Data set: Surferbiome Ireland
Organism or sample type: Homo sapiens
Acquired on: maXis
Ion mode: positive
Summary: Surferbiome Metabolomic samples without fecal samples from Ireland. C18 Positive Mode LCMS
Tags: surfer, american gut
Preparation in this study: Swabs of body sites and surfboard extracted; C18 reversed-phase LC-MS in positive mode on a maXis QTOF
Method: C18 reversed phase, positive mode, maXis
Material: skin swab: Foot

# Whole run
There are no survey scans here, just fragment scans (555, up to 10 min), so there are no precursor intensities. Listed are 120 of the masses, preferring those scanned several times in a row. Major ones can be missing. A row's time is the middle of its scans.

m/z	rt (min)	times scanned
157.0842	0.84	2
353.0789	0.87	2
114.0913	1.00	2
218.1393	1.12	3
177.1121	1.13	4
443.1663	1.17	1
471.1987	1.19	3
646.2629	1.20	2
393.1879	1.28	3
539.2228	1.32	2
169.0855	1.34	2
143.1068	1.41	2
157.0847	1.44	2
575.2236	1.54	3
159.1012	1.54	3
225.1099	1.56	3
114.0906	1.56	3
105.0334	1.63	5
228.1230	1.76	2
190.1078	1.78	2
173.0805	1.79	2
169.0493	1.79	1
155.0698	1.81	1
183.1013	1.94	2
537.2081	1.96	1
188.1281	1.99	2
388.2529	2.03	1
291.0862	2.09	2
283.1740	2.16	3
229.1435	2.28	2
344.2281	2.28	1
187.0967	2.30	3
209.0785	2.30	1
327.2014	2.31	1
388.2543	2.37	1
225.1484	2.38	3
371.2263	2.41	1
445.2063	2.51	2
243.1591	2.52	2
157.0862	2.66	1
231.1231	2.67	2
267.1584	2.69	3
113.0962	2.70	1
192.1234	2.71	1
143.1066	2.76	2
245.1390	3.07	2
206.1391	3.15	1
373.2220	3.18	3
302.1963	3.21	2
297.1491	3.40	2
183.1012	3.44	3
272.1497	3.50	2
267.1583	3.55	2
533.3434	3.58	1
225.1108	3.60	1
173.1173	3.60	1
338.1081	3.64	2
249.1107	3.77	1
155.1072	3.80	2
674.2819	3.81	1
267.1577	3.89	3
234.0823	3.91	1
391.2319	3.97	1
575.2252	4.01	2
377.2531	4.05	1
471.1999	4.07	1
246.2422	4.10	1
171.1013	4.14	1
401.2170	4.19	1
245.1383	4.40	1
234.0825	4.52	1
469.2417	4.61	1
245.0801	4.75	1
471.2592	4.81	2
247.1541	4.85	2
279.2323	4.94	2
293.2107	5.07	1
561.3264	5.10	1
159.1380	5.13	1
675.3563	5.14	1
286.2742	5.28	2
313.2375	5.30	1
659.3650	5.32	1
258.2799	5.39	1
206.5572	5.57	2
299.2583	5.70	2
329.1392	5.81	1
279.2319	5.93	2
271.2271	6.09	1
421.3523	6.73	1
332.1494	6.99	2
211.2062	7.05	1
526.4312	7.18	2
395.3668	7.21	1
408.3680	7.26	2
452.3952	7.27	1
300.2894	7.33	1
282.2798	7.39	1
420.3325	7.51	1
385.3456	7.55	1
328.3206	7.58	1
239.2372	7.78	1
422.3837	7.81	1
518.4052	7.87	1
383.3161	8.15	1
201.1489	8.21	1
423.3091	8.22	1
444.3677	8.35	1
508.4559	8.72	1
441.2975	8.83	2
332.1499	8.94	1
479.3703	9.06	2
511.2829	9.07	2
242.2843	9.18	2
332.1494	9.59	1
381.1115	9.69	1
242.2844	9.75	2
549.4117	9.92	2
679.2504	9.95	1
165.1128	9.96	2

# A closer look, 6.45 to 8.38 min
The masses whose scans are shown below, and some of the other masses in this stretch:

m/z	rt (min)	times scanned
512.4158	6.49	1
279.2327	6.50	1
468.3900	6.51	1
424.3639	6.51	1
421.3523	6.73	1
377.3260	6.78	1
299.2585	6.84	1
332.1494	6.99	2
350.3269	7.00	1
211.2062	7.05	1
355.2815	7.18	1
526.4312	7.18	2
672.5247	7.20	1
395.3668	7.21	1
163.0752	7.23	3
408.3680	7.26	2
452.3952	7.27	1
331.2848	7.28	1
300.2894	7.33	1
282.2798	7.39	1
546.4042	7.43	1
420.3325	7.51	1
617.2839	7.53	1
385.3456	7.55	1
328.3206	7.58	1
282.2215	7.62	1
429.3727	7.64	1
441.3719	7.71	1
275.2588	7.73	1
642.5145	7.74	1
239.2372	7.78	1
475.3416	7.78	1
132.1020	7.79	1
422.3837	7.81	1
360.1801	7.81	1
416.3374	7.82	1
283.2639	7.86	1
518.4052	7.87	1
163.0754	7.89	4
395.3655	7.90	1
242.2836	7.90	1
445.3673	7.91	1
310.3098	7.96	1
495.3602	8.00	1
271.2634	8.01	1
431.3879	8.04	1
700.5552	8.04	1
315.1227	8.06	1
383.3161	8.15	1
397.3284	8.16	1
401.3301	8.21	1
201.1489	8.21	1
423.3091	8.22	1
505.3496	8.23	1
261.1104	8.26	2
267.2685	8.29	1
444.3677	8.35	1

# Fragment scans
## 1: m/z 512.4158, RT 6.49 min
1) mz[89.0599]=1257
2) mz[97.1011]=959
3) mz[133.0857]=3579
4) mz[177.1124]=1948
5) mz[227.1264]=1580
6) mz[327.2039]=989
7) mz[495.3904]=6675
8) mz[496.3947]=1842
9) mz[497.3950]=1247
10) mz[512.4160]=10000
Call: Tentatively Dodecylheptaglycol, CCCCCCCCCCCCOCCOCCOCCOCCOCCOCCOCCO or a related isomer (C26H54O8, [M+NH4]+). Class: Organooxygen compounds.
Assigned peaks: 89.0599 C4H9O2+; 97.1011 C7H13+; 133.0857 C6H13O3+; 177.1124 C8H17O4+; 227.1264 C12H19O4+; 495.3904 C26H55O8+ loss of NH3; 512.4160 C26H58NO8+ (precursor)

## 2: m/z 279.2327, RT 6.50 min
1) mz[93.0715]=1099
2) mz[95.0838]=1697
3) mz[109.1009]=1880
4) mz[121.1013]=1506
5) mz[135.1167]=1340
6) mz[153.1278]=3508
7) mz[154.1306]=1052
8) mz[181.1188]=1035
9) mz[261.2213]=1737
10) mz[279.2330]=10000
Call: Ion formula C18H31O2+; adduct and structure open.
Assigned peaks: 109.1009 C8H13+ loss of C10H18O2; 121.1013 C9H13+ loss of C9H18O2; 135.1167 C10H15+ loss of C8H16O2; 153.1278 C10H17O+ loss of C8H14O; 261.2213 C18H29O+ loss of H2O; 279.2330 C18H31O2+ (precursor)

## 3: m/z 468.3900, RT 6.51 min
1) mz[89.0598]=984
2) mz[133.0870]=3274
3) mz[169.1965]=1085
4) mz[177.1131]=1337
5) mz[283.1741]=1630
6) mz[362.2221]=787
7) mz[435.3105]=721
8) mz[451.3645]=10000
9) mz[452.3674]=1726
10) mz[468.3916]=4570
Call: Ion formula probably C24H54NO7+. A better scan would help confirm this.
Candidates for C24H50O7 [M+NH4]+, with the chance of each: 0.28 Hexaethylene glycol monododecyl ether, CCCCCCCCCCCCOCCOCCOCCOCCOCCOCCO; 0.72 something else
Assigned peaks: 283.1741 C12H27O7+ loss of C12H27N; 451.3645 C24H51O7+ loss of NH3; 468.3916 C24H54NO7+ (precursor)

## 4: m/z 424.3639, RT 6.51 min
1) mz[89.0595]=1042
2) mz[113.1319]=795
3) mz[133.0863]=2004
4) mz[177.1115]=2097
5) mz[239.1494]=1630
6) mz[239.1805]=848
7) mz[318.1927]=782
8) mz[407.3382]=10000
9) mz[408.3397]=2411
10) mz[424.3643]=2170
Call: Likely Laureth-5, CCCCCCCCCCCCOCCOCCOCCOCCOCCO or a close isomer (C22H46O6, [M+NH4]+).
Assigned peaks: 113.1319 C8H17+; 239.1494 C10H23O6+ loss of C12H27N; 407.3382 C22H47O6+ loss of NH3; 424.3643 C22H50NO6+ (precursor)

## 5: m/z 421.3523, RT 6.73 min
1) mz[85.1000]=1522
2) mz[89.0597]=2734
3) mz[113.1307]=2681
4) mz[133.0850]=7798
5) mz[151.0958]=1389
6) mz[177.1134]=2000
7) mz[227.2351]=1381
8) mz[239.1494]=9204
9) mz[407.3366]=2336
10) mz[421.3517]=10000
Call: C23H49O6+; most likely C23H48O6 as [M+H]+. No structure assigned.
Candidates for C23H48O6 [M+H]+, with the chance of each: 0.38 2-[2-[2-[2-(2-tridecoxyethoxy)ethoxy]ethoxy]ethoxy]ethanol, CCCCCCCCCCCCCOCCOCCOCCOCCOCCO; 0.11 CCCCCCCOCCOCCOCCOCCOCCOCCCCCC; 0.05 CCCCCCCC(CCCCC)OCCOCCOCCOCCOCCO; 0.05 CCCCCCCCOCCOCCOCCOCCOCCOCCCCC; 0.41 something else
Assigned peaks: 151.0958 C6H15O4+; 239.1494 C10H23O6+ loss of C13H26; 407.3366 C22H47O6+ loss of CH2; 421.3517 C23H49O6+ (precursor)

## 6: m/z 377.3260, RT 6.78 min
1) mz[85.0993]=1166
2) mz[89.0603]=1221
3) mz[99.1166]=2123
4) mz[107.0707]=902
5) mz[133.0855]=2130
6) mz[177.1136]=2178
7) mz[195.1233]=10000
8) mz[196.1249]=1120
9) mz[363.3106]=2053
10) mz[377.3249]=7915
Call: C21H45O5+; most likely C21H44O5 as [M+H]+. No structure assigned. Class: Organooxygen compounds.
Candidates for C21H44O5 [M+H]+, with the chance of each: 0.37 2-[2-[2-(2-tridecoxyethoxy)ethoxy]ethoxy]ethanol, CCCCCCCCCCCCCOCCOCCOCCOCCO; 0.07 2-[2-[2-(2-tridecan-7-yloxyethoxy)ethoxy]ethoxy]ethanol, CCCCCCC(CCCCCC)OCCOCCOCCOCCO; 0.06 2-[2-[2-(2-tridecan-6-yloxyethoxy)ethoxy]ethoxy]ethanol, CCCCCCCC(CCCCC)OCCOCCOCCOCCO; 0.05 2-[2-[2-(2-tridecan-5-yloxyethoxy)ethoxy]ethoxy]ethanol, CCCCCCCCC(CCCC)OCCOCCOCCOCCO; 0.05 1-[2-[2-[2-(2-hexoxyethoxy)ethoxy]ethoxy]ethoxy]heptane, CCCCCCCOCCOCCOCCOCCOCCCCCC; 0.40 something else
Assigned peaks: 99.1166 C7H15+; 107.0707 C4H11O3+; 195.1233 C8H19O5+ loss of C13H26; 363.3106 C20H43O5+ loss of CH2; 377.3249 C21H45O5+ (precursor)

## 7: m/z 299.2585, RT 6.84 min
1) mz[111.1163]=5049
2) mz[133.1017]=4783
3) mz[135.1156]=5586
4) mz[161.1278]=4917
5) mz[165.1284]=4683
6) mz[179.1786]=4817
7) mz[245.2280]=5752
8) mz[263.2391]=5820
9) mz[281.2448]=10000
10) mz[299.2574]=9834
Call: Ion formula C18H35O3+; adduct and structure open. A better scan would help confirm this.

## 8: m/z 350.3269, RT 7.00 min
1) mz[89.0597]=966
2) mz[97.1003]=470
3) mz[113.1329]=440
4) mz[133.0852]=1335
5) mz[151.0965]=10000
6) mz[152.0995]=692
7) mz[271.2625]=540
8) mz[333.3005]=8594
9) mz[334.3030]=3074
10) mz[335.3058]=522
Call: C19H44NO4+; most likely C19H40O4 as [M+NH4]+. No structure assigned. Class: Organooxygen compounds.
Candidates for C19H40O4 [M+NH4]+, with the chance of each: 0.50 2-[2-(2-tridecoxyethoxy)ethoxy]ethanol, CCCCCCCCCCCCCOCCOCCOCCO; 0.50 something else
Assigned peaks: 97.1003 C7H13+; 113.1329 C8H17+; 151.0965 C6H15O4+ loss of C13H29N; 271.2625 C17H35O2+; 333.3005 C19H41O4+ loss of NH3

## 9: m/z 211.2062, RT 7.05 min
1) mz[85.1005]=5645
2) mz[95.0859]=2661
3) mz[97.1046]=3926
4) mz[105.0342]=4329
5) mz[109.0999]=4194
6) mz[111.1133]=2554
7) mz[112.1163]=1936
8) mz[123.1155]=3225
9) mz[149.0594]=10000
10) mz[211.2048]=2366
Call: Ion formula C14H27O+; adduct and structure open. A better scan would help confirm this. Some main peaks are unassigned, so the spectrum may be mixed.

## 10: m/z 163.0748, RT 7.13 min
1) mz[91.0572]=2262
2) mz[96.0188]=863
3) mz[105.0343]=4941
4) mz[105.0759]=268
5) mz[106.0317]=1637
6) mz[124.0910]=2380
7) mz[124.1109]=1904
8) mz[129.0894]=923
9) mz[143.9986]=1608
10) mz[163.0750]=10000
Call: Ion formula C10H11O2+; adduct and structure open. A better scan would help confirm this.

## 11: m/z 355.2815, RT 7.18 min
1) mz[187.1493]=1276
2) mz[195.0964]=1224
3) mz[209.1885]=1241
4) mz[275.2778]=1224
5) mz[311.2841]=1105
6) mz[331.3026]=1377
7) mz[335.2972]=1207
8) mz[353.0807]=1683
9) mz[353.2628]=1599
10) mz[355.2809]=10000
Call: Ion formula probably C19H40NaO4+. This ion alone may not settle the call.

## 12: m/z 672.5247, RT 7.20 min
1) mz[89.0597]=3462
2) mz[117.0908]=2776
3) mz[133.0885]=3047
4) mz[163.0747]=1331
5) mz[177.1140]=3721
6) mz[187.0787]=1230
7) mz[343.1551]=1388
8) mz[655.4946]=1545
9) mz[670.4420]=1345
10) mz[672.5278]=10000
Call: Ion formula probably C34H74NO11+. The call may need more than this one scan.

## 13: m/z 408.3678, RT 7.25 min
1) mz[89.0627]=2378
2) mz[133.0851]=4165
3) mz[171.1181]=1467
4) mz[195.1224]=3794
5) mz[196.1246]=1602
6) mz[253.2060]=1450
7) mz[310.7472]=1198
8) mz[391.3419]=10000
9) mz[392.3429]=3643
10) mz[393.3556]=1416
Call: Ion formula probably C22H50NO5+.

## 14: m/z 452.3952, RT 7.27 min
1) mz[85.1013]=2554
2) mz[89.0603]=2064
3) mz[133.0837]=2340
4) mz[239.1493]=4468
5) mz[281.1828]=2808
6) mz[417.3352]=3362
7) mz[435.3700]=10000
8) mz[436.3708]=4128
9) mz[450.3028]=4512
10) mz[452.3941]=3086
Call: Ion formula probably C24H54NO6+.

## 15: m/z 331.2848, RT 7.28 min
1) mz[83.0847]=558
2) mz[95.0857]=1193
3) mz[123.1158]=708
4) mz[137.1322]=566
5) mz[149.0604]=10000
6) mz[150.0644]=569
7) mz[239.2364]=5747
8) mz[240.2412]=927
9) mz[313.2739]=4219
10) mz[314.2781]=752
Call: Ion formula C19H39O4+; adduct and structure open. Class: Glycerolipids.
Assigned peaks: 83.0847 C6H11+; 95.0857 C7H11+; 123.1158 C9H15+; 137.1322 C10H17+; 239.2364 C16H31O+ loss of C3H8O3; 313.2739 C19H37O3+ loss of H2O

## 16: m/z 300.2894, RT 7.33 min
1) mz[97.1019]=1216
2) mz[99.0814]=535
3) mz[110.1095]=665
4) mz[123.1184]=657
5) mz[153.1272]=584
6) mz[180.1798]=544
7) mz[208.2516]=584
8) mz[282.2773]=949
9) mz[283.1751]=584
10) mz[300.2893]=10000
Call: Ion formula C18H38NO2+; adduct and structure open.

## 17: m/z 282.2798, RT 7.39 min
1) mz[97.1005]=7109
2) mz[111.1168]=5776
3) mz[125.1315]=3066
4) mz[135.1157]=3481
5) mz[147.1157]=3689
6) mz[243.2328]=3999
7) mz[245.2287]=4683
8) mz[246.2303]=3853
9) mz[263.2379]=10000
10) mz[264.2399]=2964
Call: Ion formula probably C18H36NO+.

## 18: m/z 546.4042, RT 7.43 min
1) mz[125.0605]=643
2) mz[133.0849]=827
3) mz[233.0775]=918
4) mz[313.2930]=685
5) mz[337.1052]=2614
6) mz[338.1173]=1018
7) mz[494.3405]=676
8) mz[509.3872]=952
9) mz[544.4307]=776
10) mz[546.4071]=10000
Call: By mass alone: 125.0605 C7H9O2+. No confident formula. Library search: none.

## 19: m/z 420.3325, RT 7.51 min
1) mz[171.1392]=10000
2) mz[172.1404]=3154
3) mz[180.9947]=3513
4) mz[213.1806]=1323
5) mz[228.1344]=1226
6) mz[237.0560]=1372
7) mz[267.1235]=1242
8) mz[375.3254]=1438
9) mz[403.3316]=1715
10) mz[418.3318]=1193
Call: Ion formula probably C22H46NO6+.

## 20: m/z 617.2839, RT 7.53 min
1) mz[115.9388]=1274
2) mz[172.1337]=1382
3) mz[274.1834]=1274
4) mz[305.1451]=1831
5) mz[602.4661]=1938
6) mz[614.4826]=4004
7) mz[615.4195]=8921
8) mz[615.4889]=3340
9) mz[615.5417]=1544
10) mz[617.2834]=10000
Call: By mass alone: 172.1337 C9H18NO2+. No confident formula. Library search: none.

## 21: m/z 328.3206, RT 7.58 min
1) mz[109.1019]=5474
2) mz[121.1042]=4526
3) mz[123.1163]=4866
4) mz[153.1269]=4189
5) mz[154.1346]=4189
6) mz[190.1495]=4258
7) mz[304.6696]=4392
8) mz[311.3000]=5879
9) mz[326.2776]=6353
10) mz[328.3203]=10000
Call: Ion formula probably C20H42NO2+. A better scan would help confirm this. Some main peaks are unassigned, so the spectrum may be mixed.

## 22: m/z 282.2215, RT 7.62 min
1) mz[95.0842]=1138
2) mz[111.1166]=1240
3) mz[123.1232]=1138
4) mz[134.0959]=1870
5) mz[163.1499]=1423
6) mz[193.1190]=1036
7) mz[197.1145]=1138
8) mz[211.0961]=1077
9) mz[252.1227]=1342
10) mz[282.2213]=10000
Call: Ion formula probably C20H28N+.

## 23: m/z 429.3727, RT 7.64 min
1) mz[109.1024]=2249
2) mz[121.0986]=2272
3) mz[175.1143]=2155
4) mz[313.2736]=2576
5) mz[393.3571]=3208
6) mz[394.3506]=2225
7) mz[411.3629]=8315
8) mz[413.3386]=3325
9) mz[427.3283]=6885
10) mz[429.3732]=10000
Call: Ion formula C29H49O2+; adduct and structure open. Some main peaks are unassigned, so the spectrum may be mixed.

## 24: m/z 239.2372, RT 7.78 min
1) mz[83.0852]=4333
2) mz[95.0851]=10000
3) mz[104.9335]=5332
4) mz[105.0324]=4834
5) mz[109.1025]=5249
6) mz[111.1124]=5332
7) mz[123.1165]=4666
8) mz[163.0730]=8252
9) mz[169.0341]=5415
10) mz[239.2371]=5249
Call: C16H31O+; most likely C16H30O as [M+H]+. No structure assigned.

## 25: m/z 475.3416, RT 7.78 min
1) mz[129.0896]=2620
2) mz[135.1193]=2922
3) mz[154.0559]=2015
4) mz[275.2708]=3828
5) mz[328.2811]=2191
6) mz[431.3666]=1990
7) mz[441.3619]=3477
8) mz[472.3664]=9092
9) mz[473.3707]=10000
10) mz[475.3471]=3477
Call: Ion formula probably C29H47O5+. Some main peaks are unassigned, so the spectrum may be mixed.

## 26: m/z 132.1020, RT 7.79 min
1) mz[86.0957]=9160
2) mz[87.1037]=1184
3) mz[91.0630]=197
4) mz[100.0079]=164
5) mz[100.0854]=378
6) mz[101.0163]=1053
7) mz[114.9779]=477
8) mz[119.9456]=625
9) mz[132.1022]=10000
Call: C6H14NO2+; most likely C6H13NO2 as [M+H]+. No structure assigned. Class: Carboxylic acids and derivatives.
Candidates for C6H13NO2 [M+H]+, with the chance of each: 0.26 Leucine, CC(C)CC(N)C(=O)O; 0.04 Isoleucine, CCC(C)C(N)C(=O)O; 0.70 something else
Assigned peaks: 86.0957 C5H12N+ loss of CH2O2; 132.1022 C6H14NO2+ (precursor)

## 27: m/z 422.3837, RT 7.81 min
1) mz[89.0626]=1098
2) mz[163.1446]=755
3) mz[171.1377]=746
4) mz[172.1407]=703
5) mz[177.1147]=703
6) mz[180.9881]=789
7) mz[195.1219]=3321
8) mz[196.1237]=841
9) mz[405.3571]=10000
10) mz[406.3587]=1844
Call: Ion formula probably C23H52NO5+.
Candidates for C23H48O5 [M+NH4]+, with the chance of each: 0.38 2-[2-[2-(2-pentadecoxyethoxy)ethoxy]ethoxy]ethanol, CCCCCCCCCCCCCCCOCCOCCOCCOCCO; 0.62 something else
Assigned peaks: 171.1377 C10H19O2+; 195.1219 C8H19O5+; 405.3571 C23H49O5+ loss of NH3

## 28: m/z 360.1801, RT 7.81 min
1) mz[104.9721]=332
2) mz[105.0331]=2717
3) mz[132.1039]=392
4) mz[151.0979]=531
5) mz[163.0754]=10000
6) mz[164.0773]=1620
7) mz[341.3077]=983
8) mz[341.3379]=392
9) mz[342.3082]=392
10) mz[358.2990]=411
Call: Ion formula C20H26NO5+; adduct and structure open. A better scan would help confirm this.
Assigned peaks: 105.0331 C7H5O+; 163.0754 C10H11O2+ loss of C10H15NO3

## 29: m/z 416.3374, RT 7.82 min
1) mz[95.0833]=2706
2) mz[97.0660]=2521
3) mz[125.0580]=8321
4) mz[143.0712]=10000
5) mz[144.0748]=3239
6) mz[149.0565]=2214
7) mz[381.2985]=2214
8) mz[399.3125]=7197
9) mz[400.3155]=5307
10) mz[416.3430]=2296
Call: Ion formula probably C23H46NO5+. A better scan would help confirm this.

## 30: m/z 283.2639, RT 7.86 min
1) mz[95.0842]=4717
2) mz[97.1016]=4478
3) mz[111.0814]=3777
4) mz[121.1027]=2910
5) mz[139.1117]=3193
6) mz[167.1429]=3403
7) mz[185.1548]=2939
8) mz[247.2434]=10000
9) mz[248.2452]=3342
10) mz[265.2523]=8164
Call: Ion formula C18H35O2+; adduct and structure open.
Assigned peaks: 97.1016 C7H13+ loss of C11H22O2; 111.0814 C7H11O+ loss of C11H24O; 139.1117 C9H15O+ loss of C9H20O; 167.1429 C11H19O+ loss of C7H16O; 185.1548 C11H21O2+ loss of C7H14; 247.2434 C18H31+ loss of 2 H2O; 265.2523 C18H33O+ loss of H2O

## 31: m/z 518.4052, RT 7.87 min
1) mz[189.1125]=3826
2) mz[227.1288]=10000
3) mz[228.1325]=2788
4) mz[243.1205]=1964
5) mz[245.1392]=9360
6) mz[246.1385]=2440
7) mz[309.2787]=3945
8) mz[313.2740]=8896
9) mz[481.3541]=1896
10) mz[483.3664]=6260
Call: Ion formula probably C28H56NO7+.
Assigned peaks: 189.1125 C9H17O4+; 227.1288 C12H19O4+; 245.1392 C12H21O5+; 309.2787 C20H37O2+; 313.2740 C19H37O3+; 483.3664 C28H51O6+ loss of H2O + NH3

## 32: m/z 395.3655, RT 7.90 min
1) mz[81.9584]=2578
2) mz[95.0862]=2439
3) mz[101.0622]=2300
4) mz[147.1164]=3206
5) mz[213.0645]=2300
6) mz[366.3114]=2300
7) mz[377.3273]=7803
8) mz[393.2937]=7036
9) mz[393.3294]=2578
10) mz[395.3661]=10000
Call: By mass alone: 147.1164 C11H15+, 95.0862 C7H11+. No confident formula. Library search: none.

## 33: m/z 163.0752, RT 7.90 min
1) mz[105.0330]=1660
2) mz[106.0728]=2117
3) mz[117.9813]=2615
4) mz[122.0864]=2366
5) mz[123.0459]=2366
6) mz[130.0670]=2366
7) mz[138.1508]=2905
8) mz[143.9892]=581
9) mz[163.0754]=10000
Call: Ion formula probably C10H11O2+.

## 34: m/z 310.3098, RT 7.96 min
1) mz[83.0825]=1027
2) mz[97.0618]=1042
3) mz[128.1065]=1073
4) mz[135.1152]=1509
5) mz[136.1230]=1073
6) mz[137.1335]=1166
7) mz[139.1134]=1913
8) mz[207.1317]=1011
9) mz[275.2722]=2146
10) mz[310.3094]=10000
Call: Likely the lipid FA 20:1 amide (C20H39NO, [M+H]+).

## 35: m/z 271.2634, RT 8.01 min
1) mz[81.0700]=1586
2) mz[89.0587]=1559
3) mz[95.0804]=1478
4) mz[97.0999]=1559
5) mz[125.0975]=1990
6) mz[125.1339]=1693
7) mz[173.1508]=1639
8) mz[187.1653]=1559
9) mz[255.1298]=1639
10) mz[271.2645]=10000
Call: Ion formula probably C17H35O2+.

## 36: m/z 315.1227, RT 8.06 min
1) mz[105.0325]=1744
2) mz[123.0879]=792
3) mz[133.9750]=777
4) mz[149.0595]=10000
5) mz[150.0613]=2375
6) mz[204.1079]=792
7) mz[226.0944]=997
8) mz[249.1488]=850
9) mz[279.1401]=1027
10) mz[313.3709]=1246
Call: Ion formula probably C18H19O5+.
Candidates for C18H18O5 [M+H]+, with the chance of each: 0.40 Diethylene glycol dibenzoate, O=C(OCCOCCOC(=O)c1ccccc1)c1ccccc1; 0.60 something else
Assigned peaks: 105.0325 C7H5O+; 149.0595 C9H9O2+ loss of C9H10O3

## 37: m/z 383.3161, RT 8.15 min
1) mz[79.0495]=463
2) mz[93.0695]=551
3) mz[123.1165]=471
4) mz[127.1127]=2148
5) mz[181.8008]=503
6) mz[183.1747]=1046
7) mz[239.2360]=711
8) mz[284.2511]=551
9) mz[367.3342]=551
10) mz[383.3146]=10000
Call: Ion formula probably C23H43O4+.

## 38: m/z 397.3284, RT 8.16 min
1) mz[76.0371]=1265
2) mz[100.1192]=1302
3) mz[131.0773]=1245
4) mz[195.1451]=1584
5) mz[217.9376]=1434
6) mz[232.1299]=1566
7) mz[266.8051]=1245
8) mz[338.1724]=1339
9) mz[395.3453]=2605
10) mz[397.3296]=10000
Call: Ion formula probably C22H46NaO4+. This ion alone may not settle the call. Some main peaks are unassigned, so the spectrum may be mixed.

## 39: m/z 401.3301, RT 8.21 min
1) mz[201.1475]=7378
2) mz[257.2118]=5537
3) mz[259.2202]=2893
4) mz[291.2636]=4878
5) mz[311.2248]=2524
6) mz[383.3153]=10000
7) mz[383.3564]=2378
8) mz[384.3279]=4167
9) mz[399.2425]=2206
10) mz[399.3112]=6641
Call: No confident formula. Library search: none.

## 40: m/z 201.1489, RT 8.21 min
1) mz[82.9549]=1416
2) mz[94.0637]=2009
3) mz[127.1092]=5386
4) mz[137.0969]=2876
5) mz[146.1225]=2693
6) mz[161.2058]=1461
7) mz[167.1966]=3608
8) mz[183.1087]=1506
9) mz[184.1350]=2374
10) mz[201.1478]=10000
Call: Ion formula probably C11H21O3+. A better scan would help confirm this.

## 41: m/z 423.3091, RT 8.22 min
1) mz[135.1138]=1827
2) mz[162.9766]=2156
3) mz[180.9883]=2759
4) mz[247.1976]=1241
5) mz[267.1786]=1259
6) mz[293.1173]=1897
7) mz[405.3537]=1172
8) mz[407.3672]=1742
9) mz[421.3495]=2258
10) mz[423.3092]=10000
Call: Ion formula probably C23H44NaO5+. This ion alone may not settle the call.

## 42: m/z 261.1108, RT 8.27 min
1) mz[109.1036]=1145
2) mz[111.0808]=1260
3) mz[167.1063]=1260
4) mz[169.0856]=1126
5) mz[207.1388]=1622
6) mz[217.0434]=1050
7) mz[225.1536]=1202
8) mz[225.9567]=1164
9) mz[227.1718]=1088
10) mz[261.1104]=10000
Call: Ion formula probably C15H17O4+. A better scan would help confirm this.

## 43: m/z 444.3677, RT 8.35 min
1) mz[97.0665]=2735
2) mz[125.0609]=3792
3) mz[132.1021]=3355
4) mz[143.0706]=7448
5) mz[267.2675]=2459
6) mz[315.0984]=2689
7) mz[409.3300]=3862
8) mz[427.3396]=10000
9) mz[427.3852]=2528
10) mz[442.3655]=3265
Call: Ion formula probably C25H50NO5+. A better scan would help confirm this.

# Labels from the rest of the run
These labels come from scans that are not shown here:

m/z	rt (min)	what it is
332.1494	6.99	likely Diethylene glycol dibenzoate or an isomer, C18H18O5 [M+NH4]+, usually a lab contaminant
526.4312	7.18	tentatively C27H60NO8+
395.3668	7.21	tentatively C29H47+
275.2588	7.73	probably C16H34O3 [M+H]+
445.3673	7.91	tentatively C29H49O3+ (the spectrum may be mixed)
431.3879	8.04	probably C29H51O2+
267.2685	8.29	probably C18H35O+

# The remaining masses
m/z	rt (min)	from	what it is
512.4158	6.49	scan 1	tentatively Dodecylheptaglycol or an isomer, C26H54O8 [M+NH4]+, usually a lab contaminant
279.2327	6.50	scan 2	C18H31O2+
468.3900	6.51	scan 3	tentatively C24H54NO7+
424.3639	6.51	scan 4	likely Laureth-5 or an isomer, C22H46O6 [M+NH4]+, usually a lab contaminant
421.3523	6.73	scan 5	probably C23H48O6 [M+H]+
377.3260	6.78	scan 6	probably C21H44O5 [M+H]+
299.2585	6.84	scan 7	probably C18H35O3+
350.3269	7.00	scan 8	probably C19H40O4 [M+NH4]+
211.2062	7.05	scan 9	probably C14H27O+ (the spectrum may be mixed)
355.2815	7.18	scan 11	tentatively C19H40NaO4+
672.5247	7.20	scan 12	tentatively C34H74NO11+
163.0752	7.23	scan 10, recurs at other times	probably C10H11O2+ (perhaps background, or a peak's tail)
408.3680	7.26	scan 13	tentatively C22H50NO5+
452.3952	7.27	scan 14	tentatively C24H54NO6+
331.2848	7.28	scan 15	C19H39O4+
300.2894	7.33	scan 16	probably C18H38NO2+
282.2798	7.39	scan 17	tentatively C18H36NO+
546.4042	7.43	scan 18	unknown
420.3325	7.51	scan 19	tentatively C22H46NO6+
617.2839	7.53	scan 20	unknown
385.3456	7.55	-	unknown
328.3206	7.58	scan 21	tentatively C20H42NO2+ (the spectrum may be mixed)
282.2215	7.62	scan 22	tentatively C20H28N+
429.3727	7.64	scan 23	probably C29H49O2+ (the spectrum may be mixed)
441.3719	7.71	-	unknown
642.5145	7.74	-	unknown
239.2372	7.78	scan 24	probably C16H30O [M+H]+
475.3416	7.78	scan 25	tentatively C29H47O5+ (the spectrum may be mixed)
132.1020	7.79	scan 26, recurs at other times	probably C6H13NO2 [M+H]+ (perhaps background, or a peak's tail)
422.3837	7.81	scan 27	tentatively C23H52NO5+
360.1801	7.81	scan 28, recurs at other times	probably C20H26NO5+ (perhaps background, or a peak's tail)
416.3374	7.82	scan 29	tentatively C23H46NO5+
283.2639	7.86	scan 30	C18H35O2+
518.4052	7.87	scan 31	tentatively C28H56NO7+
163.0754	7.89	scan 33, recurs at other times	tentatively C10H11O2+ (perhaps background, or a peak's tail)
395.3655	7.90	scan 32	unknown
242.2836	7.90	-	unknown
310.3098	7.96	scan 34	likely FA 20:1 amide, C20H39NO [M+H]+
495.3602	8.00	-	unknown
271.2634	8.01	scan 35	tentatively C17H35O2+
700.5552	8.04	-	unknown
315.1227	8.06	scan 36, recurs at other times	tentatively C18H19O5+ (perhaps background, or a peak's tail)
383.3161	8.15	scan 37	tentatively C23H43O4+
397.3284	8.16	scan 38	tentatively C22H46NaO4+ (the spectrum may be mixed)
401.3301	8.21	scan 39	unknown
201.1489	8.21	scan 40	tentatively C11H21O3+
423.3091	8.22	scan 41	tentatively C23H44NaO5+
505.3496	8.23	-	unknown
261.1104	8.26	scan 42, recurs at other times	tentatively C15H17O4+ (perhaps background, or a peak's tail)
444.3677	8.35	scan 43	tentatively C25H50NO5+